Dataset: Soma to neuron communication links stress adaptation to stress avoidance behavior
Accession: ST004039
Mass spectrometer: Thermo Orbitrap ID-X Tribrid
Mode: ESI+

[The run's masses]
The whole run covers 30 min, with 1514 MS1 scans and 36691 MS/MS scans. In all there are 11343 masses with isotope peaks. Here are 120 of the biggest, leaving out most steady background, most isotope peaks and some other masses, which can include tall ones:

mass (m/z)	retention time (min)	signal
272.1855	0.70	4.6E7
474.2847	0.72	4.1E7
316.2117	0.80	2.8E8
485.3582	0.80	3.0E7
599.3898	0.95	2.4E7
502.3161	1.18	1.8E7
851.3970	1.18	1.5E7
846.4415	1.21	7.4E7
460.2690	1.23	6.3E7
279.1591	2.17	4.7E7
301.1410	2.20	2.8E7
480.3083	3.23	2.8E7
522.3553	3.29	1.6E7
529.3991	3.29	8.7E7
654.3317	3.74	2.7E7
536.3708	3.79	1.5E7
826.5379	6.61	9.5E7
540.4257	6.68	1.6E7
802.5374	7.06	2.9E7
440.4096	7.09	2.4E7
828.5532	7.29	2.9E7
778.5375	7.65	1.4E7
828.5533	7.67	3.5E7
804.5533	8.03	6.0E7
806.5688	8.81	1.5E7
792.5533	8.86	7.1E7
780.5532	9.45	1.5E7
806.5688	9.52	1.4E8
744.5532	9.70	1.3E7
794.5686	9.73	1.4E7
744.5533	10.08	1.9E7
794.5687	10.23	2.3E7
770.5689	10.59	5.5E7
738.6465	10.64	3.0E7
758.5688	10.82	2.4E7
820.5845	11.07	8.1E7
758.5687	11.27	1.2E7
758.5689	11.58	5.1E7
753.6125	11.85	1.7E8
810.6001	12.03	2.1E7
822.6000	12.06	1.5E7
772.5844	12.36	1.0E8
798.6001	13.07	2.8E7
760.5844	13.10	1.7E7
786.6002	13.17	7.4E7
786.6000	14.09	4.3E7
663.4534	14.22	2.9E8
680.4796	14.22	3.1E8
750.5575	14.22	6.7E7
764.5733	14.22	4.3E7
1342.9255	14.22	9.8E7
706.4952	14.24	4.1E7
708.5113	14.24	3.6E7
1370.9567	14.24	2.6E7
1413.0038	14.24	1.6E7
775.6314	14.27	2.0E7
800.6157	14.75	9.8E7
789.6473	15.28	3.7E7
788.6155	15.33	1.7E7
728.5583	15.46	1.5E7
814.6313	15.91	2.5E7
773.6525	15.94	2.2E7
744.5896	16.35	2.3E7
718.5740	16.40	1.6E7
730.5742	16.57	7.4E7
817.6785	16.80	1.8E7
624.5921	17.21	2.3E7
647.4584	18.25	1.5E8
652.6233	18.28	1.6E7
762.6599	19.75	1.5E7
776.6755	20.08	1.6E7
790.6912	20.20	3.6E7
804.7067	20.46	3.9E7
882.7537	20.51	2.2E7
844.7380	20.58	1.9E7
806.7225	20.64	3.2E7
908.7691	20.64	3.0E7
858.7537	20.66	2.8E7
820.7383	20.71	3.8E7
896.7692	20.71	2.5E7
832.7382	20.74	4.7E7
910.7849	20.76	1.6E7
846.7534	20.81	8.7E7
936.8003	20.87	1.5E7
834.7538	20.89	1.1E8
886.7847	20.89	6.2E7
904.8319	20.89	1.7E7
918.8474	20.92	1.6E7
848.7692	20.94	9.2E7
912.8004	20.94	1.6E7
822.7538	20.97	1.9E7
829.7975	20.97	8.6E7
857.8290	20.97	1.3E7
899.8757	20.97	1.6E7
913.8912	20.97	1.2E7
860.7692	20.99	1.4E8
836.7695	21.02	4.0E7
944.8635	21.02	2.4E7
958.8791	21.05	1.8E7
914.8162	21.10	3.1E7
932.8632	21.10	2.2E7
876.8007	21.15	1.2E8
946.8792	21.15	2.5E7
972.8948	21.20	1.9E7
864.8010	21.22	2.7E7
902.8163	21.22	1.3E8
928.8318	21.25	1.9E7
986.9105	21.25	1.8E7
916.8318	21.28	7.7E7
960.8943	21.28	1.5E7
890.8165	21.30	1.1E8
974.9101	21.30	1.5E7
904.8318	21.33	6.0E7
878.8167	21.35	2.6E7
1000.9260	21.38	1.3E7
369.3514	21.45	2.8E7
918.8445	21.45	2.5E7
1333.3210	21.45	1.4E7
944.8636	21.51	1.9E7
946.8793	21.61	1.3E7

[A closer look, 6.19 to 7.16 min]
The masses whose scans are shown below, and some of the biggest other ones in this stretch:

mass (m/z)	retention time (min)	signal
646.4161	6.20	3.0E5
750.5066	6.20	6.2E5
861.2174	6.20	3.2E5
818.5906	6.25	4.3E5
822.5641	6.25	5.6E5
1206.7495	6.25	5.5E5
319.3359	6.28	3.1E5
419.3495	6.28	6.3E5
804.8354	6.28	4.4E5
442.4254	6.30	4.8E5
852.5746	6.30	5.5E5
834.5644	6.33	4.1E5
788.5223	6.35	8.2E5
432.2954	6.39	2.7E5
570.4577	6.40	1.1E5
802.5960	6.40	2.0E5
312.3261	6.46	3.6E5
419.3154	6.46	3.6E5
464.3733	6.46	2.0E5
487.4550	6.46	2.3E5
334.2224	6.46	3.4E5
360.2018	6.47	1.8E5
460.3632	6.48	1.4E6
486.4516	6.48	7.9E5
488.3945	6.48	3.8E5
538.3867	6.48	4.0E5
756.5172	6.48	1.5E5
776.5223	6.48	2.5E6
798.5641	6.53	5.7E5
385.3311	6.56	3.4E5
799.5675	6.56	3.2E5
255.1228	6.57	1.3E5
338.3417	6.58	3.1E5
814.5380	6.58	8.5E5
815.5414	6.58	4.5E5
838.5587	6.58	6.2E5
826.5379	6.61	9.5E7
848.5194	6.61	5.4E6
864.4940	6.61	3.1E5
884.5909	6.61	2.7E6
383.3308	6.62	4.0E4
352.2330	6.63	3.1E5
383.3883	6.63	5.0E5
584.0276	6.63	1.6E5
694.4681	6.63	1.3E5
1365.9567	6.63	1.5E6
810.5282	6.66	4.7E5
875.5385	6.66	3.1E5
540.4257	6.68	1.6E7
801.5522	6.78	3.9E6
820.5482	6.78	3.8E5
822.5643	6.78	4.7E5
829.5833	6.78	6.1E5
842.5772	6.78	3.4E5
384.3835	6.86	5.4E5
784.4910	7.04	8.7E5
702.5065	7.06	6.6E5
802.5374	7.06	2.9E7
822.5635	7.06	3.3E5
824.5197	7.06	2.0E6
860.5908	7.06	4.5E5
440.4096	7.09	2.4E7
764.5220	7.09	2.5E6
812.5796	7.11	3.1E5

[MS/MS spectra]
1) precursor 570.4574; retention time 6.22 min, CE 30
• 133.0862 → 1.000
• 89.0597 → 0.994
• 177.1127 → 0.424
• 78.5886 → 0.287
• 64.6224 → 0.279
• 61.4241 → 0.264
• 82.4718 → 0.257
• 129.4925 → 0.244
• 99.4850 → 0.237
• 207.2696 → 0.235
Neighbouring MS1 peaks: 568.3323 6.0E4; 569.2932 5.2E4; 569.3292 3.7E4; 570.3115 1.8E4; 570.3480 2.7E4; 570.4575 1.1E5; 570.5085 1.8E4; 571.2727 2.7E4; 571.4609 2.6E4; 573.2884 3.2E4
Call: Ion C29H64NO9+, likely [M+NH4]+ of C29H60O9; structure open. (p = 0.95). Likely class: Organooxygen compounds.
Assigned peaks: 89.0597 C4H9O2+ | 133.0862 C6H13O3+ | 177.1127 C8H17O4+
Candidates for C29H60O9 [M+NH4]+, with the chance of each: CCCCCCCCCCCC(C)OCCOCCOCCOCCOCCOCCOCCOCCO 0.26 | CCCCCCCCCCCCCOCCOCCOCCOCCOCCOCCOCCOCCO 0.14 | CCCCCCCCCCC(CC)OCCOCCOCCOCCOCCOCCOCCOCCO (in silico) 0.04 | CCCCCCC(CCCCCC)OCCOCCOCCOCCOCCOCCOCCOCCO (in silico) 0.03 | none of these 0.53

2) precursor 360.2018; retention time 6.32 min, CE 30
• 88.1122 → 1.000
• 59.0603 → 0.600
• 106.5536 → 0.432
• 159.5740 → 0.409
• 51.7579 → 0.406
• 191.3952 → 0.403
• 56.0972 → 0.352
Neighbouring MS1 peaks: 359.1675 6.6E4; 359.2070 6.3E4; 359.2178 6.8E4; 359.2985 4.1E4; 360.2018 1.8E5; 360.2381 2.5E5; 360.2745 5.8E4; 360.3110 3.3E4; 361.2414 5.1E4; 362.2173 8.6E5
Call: Ion formula C17H30NO7+; adduct and structure open. Another ion of the same compound would help confirm this. Some main peaks are unassigned, so the spectrum may be mixed. The spectrum may be mixed.

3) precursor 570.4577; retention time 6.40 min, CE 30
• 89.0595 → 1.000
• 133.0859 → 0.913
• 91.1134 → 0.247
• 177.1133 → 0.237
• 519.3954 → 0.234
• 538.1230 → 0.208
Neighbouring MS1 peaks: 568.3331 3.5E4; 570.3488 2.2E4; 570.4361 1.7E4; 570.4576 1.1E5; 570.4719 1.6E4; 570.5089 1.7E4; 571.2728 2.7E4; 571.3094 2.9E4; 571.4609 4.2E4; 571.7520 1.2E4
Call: Ion C29H64NO9+, likely [M+NH4]+ of C29H60O9; structure open. (p = 0.91). Likely class: Organooxygen compounds.
Assigned peaks: 89.0595 C4H9O2+ | 133.0859 C6H13O3+
Candidates for C29H60O9 [M+NH4]+, with the chance of each: CCCCCCCCCCCC(C)OCCOCCOCCOCCOCCOCCOCCOCCO 0.26 | CCCCCCCCCCCCCOCCOCCOCCOCCOCCOCCOCCOCCO 0.14 | CCCCCCCCCCC(CC)OCCOCCOCCOCCOCCOCCOCCOCCO (in silico) 0.04 | CCCCCCC(CCCCCC)OCCOCCOCCOCCOCCOCCOCCOCCO (in silico) 0.03 | none of these 0.53

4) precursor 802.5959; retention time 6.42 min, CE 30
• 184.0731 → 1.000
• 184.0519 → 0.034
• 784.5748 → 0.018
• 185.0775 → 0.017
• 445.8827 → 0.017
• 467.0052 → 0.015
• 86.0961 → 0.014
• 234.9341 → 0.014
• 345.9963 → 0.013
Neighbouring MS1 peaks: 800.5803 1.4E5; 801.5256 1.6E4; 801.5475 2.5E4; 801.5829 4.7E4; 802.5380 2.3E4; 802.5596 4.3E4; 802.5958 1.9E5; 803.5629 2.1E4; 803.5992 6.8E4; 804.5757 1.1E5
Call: [M+H]+ of PC 36:2;O, C44H84NO9P. (p = 0.92).
Assigned peaks: 184.0731 C5H15NO4P+

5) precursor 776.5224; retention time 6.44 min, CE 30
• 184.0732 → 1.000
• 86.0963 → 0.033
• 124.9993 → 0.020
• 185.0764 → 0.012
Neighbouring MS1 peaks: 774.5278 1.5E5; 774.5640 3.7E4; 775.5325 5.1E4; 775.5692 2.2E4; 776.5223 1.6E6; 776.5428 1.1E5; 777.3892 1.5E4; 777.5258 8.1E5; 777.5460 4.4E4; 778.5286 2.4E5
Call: Ion C44H75NO8P+, likely [M+H]+ of C44H74NO8P; structure open. (p = 0.98). Likely class: Glycerophospholipids.
Assigned peaks: 184.0732 C5H15NO4P+

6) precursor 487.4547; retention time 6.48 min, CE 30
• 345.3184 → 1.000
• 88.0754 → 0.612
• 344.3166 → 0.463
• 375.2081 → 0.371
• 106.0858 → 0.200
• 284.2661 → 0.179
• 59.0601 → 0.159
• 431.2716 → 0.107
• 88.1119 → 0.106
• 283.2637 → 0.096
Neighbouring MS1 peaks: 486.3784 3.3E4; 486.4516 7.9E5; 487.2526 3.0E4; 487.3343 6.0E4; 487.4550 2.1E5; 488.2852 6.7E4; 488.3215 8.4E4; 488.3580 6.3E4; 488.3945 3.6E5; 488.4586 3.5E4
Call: Tentative composition C29H60NO4+. What was isolated is the M+1 isotope of that ion.

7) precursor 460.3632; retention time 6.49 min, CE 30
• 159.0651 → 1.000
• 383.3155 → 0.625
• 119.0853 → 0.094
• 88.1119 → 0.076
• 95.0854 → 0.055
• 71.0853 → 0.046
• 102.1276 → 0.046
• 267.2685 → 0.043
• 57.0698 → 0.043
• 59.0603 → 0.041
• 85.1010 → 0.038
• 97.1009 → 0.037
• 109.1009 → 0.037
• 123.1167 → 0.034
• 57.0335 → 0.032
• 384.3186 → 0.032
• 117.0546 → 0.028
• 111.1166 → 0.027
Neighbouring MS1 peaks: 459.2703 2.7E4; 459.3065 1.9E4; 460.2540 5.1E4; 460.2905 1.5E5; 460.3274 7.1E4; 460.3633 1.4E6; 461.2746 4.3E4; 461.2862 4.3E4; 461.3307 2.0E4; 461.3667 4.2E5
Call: Ion formula C25H50NO6+; adduct and structure open. (p = 0.99). Likely class: Glycerolipids.
Assigned peaks: 57.0698 C4H9+ | 71.0853 C5H11+ | 95.0854 C7H11+ | 119.0853 C9H11+ | 159.0651 C7H11O4+ | 267.2685 C18H35O+ (C7H15NO5 lost) | 383.3155 C23H43O4+ (C2H7NO2 lost)

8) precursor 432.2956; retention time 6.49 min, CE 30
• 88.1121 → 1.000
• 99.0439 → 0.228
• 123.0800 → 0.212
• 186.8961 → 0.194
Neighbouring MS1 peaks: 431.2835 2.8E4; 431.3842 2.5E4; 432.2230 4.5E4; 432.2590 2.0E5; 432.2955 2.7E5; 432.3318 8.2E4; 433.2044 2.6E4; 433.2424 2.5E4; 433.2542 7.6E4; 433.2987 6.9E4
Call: Tentative composition C22H42NO7+. This scan alone may not settle the call. (p = 0.71) The spectrum may be mixed.
Assigned peaks: 88.1121 C5H14N+ | 99.0439 C5H7O2+ | 123.0800 C8H11O+

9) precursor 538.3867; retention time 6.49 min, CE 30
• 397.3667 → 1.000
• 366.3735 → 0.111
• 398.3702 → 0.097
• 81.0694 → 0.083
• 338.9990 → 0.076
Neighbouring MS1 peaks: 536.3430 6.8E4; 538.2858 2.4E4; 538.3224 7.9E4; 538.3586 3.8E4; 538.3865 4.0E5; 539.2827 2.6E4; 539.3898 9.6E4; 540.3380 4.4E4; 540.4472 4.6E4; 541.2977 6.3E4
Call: Lipid: LPE 22:0 (C27H56NO7P, [M+H]+).
Assigned peaks: 81.0694 C6H9+ | 397.3667 C25H49O3+ (C2H8NO4P lost)

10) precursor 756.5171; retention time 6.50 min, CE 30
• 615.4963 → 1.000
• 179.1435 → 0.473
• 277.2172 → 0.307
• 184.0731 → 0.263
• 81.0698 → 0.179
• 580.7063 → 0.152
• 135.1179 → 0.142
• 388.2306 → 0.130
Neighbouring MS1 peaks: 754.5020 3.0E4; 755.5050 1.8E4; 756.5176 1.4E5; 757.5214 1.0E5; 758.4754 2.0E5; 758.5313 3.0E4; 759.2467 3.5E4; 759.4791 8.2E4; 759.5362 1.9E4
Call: Ion formula C41H75NO9P+; adduct and structure open. (p = 0.98). Likely class: Glycerophospholipids.
Assigned peaks: 81.0698 C6H9+ | 179.1435 C12H19O+ | 184.0731 C5H15NO4P+ | 615.4963 C39H67O5+ (C2H8NO4P lost)

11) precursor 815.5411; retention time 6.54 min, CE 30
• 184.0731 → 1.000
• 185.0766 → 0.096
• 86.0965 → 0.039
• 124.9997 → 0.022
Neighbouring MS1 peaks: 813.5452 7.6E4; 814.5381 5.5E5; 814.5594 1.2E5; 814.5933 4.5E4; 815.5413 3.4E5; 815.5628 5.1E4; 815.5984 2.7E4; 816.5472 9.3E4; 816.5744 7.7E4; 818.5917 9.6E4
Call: Tentative composition C47H77NO8P+. What was isolated is the M+1 isotope of that ion. (p = 0.80)

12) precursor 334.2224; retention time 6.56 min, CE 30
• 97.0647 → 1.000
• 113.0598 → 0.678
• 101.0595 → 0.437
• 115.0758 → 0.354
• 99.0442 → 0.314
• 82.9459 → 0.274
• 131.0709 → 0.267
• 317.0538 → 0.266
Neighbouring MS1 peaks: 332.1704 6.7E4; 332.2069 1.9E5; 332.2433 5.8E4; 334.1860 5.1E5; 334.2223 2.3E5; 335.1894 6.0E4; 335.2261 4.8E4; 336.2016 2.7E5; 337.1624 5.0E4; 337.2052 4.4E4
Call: Ion formula C16H32NO6+; adduct and structure open. (p = 0.95).
Assigned peaks: 97.0647 C6H9O+ | 99.0442 C5H7O2+ | 101.0595 C5H9O2+ | 113.0598 C6H9O2+ | 115.0758 C6H11O2+ | 131.0709 C6H11O3+

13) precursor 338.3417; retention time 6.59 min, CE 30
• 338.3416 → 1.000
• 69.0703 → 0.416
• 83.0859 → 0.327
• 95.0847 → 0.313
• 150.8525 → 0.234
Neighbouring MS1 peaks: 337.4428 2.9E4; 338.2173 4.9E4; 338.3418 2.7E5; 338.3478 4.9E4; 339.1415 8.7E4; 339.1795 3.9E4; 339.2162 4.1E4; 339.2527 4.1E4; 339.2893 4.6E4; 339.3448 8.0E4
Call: Ion formula C22H44NO+; adduct and structure open. (p = 0.92).
Assigned peaks: 69.0703 C5H9+ | 83.0859 C6H11+ | 95.0847 C7H11+ | 338.3416 C22H44NO+ (precursor)
Candidates for C22H43NO [M+H]+, with the chance of each: 4-[(Z)-octadec-9-enyl]morpholine, CCCCCCCCC=CCCCCCCCCN1CCOCC1 0.09 | none of these 0.91

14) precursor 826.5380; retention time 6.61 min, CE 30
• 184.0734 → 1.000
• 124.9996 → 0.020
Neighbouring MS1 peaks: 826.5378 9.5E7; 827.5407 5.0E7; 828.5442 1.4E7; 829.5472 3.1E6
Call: [M+H]+ of PC 40:10, C48H76NO8P. (p = 0.99).
Assigned peaks: 184.0734 C5H15NO4P+

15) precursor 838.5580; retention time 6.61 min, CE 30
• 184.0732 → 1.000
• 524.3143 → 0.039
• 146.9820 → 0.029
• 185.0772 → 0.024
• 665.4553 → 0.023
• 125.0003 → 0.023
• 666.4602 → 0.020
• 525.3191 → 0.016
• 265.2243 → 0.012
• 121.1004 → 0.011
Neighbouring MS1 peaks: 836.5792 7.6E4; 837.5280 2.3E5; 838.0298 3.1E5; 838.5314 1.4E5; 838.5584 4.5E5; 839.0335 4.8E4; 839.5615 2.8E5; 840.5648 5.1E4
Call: Ion formula C46H81NO10P+; adduct and structure open. (p = 0.97). Likely class: Glycerophospholipids.
Assigned peaks: 184.0732 C5H15NO4P+

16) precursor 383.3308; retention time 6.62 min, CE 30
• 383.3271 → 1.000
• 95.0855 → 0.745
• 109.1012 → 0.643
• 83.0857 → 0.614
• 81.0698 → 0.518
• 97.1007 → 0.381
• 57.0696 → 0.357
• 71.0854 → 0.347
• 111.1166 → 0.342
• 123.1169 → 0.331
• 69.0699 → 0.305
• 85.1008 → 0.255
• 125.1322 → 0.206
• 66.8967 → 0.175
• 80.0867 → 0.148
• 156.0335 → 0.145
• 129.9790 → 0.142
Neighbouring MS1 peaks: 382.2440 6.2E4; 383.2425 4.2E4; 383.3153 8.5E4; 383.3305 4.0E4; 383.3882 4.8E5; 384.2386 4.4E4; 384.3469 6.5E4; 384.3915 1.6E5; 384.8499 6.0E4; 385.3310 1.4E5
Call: Candidate ion formulas, none certain: C27H43O+, score 0.94. Under C27H43O+: assigned ions: 125.1322 C9H17+, 123.1169 C9H15+, 111.1166 C8H15+, 109.1012 C8H13+, 97.1007 C7H13+, 95.0855 C7H11+, 85.1008 C6H13+, 83.0857 C6H11+, 81.0698 C6H9+, 71.0854 C5H11+, 69.0699 C5H9+, 57.0696 C4H9+. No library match. The spectrum may be mixed.

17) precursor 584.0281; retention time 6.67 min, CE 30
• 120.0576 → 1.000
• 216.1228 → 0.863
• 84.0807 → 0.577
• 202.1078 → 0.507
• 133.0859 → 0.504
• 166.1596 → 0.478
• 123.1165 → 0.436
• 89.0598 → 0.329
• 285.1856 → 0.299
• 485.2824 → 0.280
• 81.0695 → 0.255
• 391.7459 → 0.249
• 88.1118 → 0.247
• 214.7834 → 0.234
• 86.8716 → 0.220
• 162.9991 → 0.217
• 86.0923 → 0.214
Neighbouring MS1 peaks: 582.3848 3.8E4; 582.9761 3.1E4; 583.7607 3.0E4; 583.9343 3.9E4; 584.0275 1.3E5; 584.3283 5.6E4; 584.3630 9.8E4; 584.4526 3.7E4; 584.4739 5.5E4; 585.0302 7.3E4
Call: Small ions: 133.0859 C6H13O3+, 123.1165 C9H15+, 89.0598 C4H9O2+, 88.1118 C5H14N+, 84.0807 C5H10N+, 81.0695 C6H9+. No confident formula. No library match. The spectrum may be mixed.

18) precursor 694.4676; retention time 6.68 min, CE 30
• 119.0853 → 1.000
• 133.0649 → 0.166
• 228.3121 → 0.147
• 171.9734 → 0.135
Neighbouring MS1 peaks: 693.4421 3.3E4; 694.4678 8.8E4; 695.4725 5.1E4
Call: Tentative composition C42H64NO7+. (p = 0.66).
Assigned peaks: 119.0853 C9H11+ | 133.0649 C9H9O+

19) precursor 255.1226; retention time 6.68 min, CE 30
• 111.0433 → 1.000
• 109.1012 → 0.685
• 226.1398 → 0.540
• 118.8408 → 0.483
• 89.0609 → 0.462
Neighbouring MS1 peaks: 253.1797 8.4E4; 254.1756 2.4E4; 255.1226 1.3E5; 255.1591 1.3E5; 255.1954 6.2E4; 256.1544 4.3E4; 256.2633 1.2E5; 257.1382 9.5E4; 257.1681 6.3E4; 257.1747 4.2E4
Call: Ion formula C13H19O5+; adduct and structure open. This scan alone may not settle the call. (p = 0.91) The spectrum may be mixed.
Assigned peaks: 109.1012 C8H13+ (C5H6O5 lost) | 111.0433 C6H7O2+ (C7H12O3 lost)

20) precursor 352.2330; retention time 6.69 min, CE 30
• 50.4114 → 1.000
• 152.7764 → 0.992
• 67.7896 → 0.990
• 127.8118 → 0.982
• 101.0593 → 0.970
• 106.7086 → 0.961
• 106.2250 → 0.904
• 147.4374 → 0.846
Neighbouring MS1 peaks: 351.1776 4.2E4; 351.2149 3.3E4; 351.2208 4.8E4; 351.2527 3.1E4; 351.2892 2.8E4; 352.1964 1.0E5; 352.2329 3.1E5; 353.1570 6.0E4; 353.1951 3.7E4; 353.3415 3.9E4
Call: Ion formula C16H34NO7+; adduct and structure open. Another ion of the same compound would help confirm this. Some main peaks are unassigned, so the spectrum may be mixed.

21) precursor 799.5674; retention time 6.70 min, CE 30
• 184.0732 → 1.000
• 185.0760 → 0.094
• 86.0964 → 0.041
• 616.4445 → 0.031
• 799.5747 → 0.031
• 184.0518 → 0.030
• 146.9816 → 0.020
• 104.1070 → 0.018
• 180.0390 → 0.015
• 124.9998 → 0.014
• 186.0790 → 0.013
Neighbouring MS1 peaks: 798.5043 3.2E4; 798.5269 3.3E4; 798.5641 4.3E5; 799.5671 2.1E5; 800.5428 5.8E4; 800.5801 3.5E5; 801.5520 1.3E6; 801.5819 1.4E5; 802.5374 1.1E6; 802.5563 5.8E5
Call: Probably PC 36:4;O, C44H80NO9P, as [M+H]+. What was isolated is the M+1 isotope of that ion. (p = 0.88)

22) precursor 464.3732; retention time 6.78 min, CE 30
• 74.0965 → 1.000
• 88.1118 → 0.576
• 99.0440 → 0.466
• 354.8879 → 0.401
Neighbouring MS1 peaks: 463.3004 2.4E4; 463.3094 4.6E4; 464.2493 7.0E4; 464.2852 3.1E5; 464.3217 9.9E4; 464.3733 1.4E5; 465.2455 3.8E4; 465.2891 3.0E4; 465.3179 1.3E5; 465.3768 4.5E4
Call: Ion formula C28H50NO4+; adduct and structure open. (p = 0.91).
Assigned peaks: 74.0965 C4H12N+ | 88.1118 C5H14N+ | 99.0440 C5H7O2+

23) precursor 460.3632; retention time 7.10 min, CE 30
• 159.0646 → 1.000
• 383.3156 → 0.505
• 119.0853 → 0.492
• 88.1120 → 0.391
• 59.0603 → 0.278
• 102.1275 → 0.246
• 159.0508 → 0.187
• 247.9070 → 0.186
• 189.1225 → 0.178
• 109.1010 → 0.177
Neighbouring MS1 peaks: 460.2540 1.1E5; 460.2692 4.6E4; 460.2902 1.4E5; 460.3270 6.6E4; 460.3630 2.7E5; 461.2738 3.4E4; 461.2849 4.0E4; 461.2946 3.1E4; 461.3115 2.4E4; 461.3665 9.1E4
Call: Ion formula C25H50NO6+; adduct and structure open. (p = 0.96).
Assigned peaks: 109.1010 C8H13+ | 119.0853 C9H11+ | 159.0646 C7H11O4+ | 383.3156 C23H43O4+ (C2H7NO2 lost)

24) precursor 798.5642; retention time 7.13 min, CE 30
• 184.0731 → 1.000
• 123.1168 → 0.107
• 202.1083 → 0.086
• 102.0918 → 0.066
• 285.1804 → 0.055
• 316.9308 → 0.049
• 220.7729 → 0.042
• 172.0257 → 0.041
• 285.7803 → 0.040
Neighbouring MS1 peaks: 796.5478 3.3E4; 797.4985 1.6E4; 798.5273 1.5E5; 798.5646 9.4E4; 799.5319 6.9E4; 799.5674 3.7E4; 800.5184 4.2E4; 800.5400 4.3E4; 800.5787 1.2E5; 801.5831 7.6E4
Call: Ion C44H81NO9P+, likely [M+H]+ of C44H80NO9P; structure open. (p = 0.75) The spectrum may be mixed.
Assigned peaks: 102.0918 C5H12NO+ | 123.1168 C9H15+ | 184.0731 C5H15NO4P+

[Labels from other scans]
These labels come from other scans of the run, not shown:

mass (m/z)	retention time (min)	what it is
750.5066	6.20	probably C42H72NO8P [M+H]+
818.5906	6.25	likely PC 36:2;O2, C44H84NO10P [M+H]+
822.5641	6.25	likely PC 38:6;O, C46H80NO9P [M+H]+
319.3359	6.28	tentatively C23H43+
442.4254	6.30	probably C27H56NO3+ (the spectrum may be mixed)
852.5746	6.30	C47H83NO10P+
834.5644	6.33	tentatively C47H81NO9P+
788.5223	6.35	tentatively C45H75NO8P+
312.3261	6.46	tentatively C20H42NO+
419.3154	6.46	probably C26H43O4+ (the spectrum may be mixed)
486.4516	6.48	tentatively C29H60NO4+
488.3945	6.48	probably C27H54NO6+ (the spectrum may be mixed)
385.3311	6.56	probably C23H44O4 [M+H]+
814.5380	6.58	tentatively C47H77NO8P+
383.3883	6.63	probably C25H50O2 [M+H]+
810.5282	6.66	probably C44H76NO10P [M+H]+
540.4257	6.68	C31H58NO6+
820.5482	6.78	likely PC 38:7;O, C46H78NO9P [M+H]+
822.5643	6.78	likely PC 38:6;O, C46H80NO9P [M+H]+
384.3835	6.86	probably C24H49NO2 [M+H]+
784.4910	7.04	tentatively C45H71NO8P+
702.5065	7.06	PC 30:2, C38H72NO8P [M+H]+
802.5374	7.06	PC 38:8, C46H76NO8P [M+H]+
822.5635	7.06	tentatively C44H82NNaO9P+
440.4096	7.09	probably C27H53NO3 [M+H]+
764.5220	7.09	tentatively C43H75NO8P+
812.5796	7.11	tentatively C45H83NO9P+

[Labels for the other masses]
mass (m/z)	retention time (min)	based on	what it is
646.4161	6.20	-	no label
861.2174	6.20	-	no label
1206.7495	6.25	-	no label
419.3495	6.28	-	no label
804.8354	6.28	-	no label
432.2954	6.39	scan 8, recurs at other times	tentatively C22H42NO7+ (the spectrum may be mixed) (perhaps background, or a peak's tail)
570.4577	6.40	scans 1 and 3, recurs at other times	probably C29H60O9 [M+NH4]+ (perhaps background, or a peak's tail)
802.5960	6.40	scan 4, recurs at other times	PC 36:2;O, C44H84NO9P [M+H]+ (perhaps background, or a peak's tail)
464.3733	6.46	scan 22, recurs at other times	C28H50NO4+ (perhaps background, or a peak's tail)
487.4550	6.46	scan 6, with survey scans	probably an isotope peak of 486.4516
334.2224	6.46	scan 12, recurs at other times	C16H32NO6+ (perhaps background, or a peak's tail)
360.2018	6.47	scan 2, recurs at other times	probably C17H30NO7+ (the spectrum may be mixed) (perhaps background, or a peak's tail)
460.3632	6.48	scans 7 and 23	C25H50NO6+
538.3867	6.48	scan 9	LPE 22:0, C27H56NO7P [M+H]+
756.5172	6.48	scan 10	C41H75NO9P+
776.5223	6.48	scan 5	probably C44H74NO8P [M+H]+
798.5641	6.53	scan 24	probably C44H80NO9P [M+H]+ (the spectrum may be mixed)
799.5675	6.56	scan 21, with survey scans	probably an isotope peak of 798.5641
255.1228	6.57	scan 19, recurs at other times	probably C13H19O5+ (the spectrum may be mixed) (perhaps background, or a peak's tail)
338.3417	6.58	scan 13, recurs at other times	C22H44NO+ (perhaps background, or a peak's tail)
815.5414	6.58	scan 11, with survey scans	probably an isotope peak of 814.5380
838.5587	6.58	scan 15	C46H81NO10P+
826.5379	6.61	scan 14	PC 40:10, C48H76NO8P [M+H]+
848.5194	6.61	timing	probably [M+Na]+ of the molecule that gives 826.5379 (PC 40:10)
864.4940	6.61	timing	probably [M+K]+ of the molecule that gives 826.5379 (PC 40:10)
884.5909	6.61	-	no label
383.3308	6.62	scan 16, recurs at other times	no label (perhaps background, or a peak's tail)
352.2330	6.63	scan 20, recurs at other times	probably C16H34NO7+ (the spectrum may be mixed) (perhaps background, or a peak's tail)
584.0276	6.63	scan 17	no label
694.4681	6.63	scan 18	tentatively C42H64NO7+
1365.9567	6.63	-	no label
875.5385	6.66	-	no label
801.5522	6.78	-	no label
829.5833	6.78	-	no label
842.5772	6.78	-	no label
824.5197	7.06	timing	probably [M+Na]+ of the molecule that gives 802.5374 (PC 38:8)
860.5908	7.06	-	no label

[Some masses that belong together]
- At 6.61 min, 3 masses probably come from one molecule, PC 40:10 (C48H76NO8P): 826.5379 [M+H]+, 848.5194 [M+Na]+ and 864.4940 [M+K]+.
- At 7.06 min, 2 masses probably come from one molecule, PC 38:8 (C46H76NO8P): 802.5374 [M+H]+ and 824.5197 [M+Na]+.